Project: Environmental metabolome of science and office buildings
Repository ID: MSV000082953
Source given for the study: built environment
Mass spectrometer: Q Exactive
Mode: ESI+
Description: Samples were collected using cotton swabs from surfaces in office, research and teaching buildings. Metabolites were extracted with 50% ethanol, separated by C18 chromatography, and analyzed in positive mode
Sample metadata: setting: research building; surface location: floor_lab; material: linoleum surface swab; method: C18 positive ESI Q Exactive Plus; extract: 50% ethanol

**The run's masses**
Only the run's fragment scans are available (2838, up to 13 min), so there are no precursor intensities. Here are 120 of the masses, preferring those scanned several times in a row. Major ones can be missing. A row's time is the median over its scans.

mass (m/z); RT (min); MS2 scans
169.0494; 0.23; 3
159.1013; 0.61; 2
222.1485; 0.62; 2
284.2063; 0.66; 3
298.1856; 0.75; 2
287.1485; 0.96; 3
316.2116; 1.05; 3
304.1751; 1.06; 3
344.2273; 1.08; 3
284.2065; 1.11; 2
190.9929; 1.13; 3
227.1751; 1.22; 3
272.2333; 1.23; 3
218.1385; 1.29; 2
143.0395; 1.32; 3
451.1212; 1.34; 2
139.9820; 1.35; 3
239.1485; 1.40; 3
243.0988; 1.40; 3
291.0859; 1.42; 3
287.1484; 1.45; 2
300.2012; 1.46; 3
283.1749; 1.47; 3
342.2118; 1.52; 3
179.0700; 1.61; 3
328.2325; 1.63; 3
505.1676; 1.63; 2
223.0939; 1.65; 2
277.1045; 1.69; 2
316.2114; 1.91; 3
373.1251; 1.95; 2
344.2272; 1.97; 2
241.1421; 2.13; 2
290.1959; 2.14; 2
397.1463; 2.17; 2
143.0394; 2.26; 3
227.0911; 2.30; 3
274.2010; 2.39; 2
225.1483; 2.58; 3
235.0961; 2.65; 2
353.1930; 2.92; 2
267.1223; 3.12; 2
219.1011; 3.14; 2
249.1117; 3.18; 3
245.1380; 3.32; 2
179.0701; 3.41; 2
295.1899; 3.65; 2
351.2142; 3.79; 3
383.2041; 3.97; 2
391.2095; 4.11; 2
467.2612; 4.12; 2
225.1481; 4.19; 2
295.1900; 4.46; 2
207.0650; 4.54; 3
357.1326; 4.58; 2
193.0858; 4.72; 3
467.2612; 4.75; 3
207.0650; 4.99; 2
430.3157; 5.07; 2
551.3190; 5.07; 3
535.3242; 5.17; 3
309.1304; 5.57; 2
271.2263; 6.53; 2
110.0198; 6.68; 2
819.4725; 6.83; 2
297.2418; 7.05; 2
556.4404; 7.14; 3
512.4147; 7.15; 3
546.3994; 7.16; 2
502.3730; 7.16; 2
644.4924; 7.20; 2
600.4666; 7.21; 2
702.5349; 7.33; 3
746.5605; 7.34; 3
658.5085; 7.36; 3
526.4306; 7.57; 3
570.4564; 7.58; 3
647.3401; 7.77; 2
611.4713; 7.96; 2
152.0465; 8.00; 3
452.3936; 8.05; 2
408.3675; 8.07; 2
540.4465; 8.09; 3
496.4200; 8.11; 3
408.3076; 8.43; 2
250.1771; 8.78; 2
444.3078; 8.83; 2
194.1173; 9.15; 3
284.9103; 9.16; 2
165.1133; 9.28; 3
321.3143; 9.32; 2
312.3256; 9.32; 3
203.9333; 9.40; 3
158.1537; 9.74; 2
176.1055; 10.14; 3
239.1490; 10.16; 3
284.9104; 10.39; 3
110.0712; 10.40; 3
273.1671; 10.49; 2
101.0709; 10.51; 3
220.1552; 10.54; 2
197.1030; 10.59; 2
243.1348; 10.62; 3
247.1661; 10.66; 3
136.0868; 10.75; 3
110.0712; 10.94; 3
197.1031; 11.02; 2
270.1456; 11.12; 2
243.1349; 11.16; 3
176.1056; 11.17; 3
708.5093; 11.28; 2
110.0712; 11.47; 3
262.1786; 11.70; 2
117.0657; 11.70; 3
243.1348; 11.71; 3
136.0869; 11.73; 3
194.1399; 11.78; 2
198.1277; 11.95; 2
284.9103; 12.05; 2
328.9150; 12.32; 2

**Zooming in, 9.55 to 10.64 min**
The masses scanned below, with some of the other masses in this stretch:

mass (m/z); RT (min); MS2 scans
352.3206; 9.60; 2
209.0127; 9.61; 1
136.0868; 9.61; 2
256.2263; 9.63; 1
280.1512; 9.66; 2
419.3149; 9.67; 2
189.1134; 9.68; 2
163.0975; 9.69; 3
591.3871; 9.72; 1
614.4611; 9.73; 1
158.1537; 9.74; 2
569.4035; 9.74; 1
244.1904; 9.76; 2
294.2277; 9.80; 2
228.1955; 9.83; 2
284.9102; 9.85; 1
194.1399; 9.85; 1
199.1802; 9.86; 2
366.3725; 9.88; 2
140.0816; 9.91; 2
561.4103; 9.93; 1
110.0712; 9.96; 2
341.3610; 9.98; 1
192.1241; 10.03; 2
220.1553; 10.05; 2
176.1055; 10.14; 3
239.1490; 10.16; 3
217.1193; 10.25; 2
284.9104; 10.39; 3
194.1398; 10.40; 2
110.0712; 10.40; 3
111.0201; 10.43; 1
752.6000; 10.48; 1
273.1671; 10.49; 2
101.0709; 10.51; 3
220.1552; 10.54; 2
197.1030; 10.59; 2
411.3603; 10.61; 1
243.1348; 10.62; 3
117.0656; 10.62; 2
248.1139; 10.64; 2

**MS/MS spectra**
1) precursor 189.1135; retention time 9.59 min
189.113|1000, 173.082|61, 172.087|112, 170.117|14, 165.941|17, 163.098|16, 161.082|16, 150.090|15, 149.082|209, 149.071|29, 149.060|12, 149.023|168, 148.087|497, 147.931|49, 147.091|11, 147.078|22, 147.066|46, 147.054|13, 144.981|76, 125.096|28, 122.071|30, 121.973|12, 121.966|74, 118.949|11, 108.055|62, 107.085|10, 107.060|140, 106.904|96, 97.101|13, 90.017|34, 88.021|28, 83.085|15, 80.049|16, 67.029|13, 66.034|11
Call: Assigned ions: 173.082 C9H9N4+, 172.087 C10H10N3+, 149.082 C7H9N4+, 148.087 C8H10N3+, 108.055 C5H6N3+, 107.060 C6H7N2+. Ion formula C10H13N4+; adduct and structure open.

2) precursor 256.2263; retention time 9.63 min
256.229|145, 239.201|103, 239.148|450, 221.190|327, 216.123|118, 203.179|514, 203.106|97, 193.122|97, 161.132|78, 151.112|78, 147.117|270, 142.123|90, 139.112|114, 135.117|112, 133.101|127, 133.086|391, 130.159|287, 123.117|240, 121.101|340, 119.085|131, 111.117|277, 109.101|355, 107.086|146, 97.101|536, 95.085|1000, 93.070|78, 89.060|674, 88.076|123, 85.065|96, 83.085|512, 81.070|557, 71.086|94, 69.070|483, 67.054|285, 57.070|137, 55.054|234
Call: Assigned ions: 203.179 C15H23+, 97.101 C7H13+, 95.085 C7H11+, 81.070 C6H9+. Ion formula probably C15H30NO2+.

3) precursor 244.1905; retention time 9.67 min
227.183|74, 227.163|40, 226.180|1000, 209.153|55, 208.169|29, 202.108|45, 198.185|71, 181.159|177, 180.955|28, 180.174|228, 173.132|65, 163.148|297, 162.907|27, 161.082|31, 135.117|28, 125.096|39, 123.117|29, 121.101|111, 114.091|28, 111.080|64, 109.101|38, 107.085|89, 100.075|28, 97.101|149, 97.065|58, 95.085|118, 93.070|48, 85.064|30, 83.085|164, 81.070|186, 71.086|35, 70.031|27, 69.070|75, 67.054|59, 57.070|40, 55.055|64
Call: Assigned ions: 226.180 C13H24NO2+, 163.148 C12H19+. Ion C13H26NO3+, likely [M+H]+ of C13H25NO3; structure open. Class: Fatty Acyls.
Chance of each structure for C13H25NO3 [M+H]+: 13-amino-13-oxotridecanoic acid, NC(=O)CCCCCCCCCCCC(=O)O (in silico), p=21%; something else, p=79%

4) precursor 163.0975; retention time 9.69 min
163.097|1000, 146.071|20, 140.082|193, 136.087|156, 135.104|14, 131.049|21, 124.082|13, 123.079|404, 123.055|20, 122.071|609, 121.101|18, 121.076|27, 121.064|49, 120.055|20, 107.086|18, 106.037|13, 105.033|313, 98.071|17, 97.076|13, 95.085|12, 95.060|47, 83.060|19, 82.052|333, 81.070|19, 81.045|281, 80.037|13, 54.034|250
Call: Fragment formulas: 136.087 C7H10N3+, 122.071 C6H8N3+, 121.076 C7H9N2+, 95.060 C5H7N2+, 81.045 C4H5N2+, 54.034 C3H4N+. Ion formula C8H11N4+; adduct and structure open.

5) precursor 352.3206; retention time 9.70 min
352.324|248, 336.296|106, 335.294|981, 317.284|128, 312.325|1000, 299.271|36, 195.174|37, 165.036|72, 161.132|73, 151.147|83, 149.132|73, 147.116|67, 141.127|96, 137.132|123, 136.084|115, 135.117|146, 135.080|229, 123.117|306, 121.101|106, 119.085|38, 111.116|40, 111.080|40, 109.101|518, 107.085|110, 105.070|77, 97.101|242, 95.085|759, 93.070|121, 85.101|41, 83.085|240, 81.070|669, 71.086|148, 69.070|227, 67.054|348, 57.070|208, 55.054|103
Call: Fragment formulas: 335.294 C22H39O2+, 123.117 C9H15+, 109.101 C8H13+, 95.085 C7H11+, 81.070 C6H9+, 67.054 C5H7+. Ion formula C22H42NO2+; adduct and structure open.

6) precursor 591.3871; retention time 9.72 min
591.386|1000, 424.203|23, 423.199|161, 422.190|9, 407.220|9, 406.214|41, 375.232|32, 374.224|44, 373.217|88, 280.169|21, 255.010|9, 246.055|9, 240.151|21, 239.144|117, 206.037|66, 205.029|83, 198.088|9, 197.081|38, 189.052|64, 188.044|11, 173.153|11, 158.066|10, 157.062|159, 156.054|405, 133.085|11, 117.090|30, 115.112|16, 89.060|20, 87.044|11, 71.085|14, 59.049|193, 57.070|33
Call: By mass alone: 59.049 C3H7O+, 57.070 C4H9+.

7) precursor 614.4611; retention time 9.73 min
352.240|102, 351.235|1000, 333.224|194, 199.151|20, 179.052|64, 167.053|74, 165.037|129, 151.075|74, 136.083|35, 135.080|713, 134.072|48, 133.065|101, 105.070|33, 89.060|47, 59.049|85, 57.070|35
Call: By mass alone: 135.080 C9H11O+, 59.049 C3H7O+.

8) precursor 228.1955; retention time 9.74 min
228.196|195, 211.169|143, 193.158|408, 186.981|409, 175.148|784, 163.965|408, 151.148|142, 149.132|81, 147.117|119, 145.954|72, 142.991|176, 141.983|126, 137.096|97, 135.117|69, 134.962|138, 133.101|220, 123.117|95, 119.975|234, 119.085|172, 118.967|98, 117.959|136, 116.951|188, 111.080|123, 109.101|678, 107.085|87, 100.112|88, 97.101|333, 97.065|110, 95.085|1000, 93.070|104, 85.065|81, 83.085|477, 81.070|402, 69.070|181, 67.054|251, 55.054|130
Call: Ion formula C13H26NO2+; adduct and structure open. Class: Fatty Acyls.

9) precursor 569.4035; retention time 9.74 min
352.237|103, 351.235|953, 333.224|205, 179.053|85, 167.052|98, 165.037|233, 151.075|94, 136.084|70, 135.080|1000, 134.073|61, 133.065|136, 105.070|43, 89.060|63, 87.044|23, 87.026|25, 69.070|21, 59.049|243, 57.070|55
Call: Fragment formulas: 351.235 C21H35O2S+, 135.080 C9H11O+, 59.049 C3H7O+. Ion formula probably C33H61O3S2+.
Chance of each structure for C33H60O3S2 [M+H]+: Cc1cc(CSCCCCCCCCCCCCO)cc(CSCCCCCCCCCCCCO)c1O (in silico), p=14%; something else, p=86%

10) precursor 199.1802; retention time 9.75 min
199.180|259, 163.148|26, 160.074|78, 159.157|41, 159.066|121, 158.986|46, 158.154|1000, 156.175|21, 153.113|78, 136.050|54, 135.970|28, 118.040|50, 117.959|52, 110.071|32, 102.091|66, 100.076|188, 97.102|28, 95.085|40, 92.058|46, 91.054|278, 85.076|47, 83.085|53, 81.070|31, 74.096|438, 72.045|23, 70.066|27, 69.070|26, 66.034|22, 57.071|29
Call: Fragments: 158.154 C9H20NO+, 91.054 C7H7+, 74.096 C4H12N+. Ion formula C11H23N2O+; adduct and structure open.

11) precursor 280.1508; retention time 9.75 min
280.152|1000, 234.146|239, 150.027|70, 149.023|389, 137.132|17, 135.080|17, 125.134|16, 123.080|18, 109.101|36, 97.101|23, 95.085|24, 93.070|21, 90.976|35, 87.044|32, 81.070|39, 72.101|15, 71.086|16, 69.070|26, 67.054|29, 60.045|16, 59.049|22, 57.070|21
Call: Losses from the precursor: CH2O2 to 234.146. By mass alone: 109.101 C8H13+, 87.044 C4H7O2+, 81.070 C6H9+, 69.070 C5H9+, 67.054 C5H7+.

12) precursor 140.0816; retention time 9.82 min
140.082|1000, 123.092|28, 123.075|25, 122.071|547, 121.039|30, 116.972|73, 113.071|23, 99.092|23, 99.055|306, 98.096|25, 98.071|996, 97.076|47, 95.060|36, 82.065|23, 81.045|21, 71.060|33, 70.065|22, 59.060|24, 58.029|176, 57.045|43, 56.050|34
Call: Peaks explained: 122.071 C6H8N3+, 99.055 C4H7N2O+, 98.071 C4H8N3+, 97.076 C5H9N2+, 58.029 C2H4NO+, 57.045 C2H5N2+. Ion formula C6H10N3O+; adduct and structure open.

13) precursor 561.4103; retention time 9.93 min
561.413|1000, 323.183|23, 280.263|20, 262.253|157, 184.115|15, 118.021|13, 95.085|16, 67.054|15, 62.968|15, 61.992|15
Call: Assigned product ions: 280.263 C18H34NO+, 262.253 C18H32N+. Probably HexCer 23:2;O2, C29H53NO8, as [M+NH4]+.

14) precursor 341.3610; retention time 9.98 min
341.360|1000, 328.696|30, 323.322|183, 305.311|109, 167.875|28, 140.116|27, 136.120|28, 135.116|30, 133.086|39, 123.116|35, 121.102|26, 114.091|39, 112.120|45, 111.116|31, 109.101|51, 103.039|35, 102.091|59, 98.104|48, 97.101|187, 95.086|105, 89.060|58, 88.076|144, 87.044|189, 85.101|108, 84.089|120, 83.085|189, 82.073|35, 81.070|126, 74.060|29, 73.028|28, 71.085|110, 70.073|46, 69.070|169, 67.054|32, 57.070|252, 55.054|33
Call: By mass alone: 97.101 C7H13+, 87.044 C4H7O2+, 83.085 C6H11+, 69.070 C5H9+, 57.070 C4H9+.

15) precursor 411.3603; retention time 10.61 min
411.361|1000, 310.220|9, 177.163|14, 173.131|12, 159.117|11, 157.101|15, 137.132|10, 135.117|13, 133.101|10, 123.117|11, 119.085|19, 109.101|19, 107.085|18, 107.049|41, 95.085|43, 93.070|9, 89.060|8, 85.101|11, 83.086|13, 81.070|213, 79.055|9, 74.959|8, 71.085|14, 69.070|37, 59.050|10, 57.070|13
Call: Fragment formulas: 107.049 C7H7O+, 95.085 C7H11+, 81.070 C6H9+. Ion C29H47O+, likely [M+H]+ of C29H46O; structure open. Class: Steroids and steroid derivatives.
Chance of each structure: Stigmasta-3,5-dien-7-one, CCC(CCC(C)C1CCC2C3C(=O)C=C4C=CCCC4(C)C3CCC12C)C(C)C as [M+H]+, p=32%; CCC(CCC(C)C1CCC2C3C(=O)C=C4CC(O)CCC4(C)C3CCC12C)C(C)C as [M+H-H2O]+, p=6%; Stigmasta-4,6-dien-3-one, CCC(CCC(C)C1CCC2C3C=CC4=CC(=O)CCC4(C)C3CCC12C)C(C)C as [M+H]+, p=4%; something else, p=58%

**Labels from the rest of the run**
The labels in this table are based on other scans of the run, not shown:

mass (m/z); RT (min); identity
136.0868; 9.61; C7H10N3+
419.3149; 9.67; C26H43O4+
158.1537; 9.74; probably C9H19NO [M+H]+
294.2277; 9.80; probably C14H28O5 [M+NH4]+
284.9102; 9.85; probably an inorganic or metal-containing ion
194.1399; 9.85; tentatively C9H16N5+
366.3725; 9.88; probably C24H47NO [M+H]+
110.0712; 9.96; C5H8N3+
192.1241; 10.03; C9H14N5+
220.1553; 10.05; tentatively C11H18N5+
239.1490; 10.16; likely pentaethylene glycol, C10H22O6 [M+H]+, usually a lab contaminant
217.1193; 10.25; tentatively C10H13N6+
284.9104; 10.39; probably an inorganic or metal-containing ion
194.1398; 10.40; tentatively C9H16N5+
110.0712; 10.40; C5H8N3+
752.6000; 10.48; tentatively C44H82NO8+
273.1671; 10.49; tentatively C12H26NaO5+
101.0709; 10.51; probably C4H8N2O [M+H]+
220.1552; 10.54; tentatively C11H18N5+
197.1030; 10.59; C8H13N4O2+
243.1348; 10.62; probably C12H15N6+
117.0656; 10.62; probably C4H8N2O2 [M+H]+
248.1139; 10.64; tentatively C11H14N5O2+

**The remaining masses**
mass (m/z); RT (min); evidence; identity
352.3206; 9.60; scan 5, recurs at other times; C22H42NO2+ (perhaps background, or a peak's tail)
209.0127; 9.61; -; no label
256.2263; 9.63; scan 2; tentatively C15H30NO2+
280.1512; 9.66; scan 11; no label
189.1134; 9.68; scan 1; C10H13N4+
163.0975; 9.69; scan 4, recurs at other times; C8H11N4+ (perhaps background, or a peak's tail)
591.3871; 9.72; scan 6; no label
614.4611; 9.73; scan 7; no label
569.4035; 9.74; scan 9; tentatively C33H61O3S2+
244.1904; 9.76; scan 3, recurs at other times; probably C13H25NO3 [M+H]+ (perhaps background, or a peak's tail)
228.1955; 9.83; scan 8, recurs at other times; C13H26NO2+ (perhaps background, or a peak's tail)
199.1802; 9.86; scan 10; C11H23N2O+
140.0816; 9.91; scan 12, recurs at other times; C6H10N3O+ (perhaps background, or a peak's tail)
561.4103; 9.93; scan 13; likely HexCer 23:2;O2, C29H53NO8 [M+NH4]+
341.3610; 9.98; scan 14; no label
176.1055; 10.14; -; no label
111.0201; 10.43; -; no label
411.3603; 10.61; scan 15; probably C29H46O [M+H]+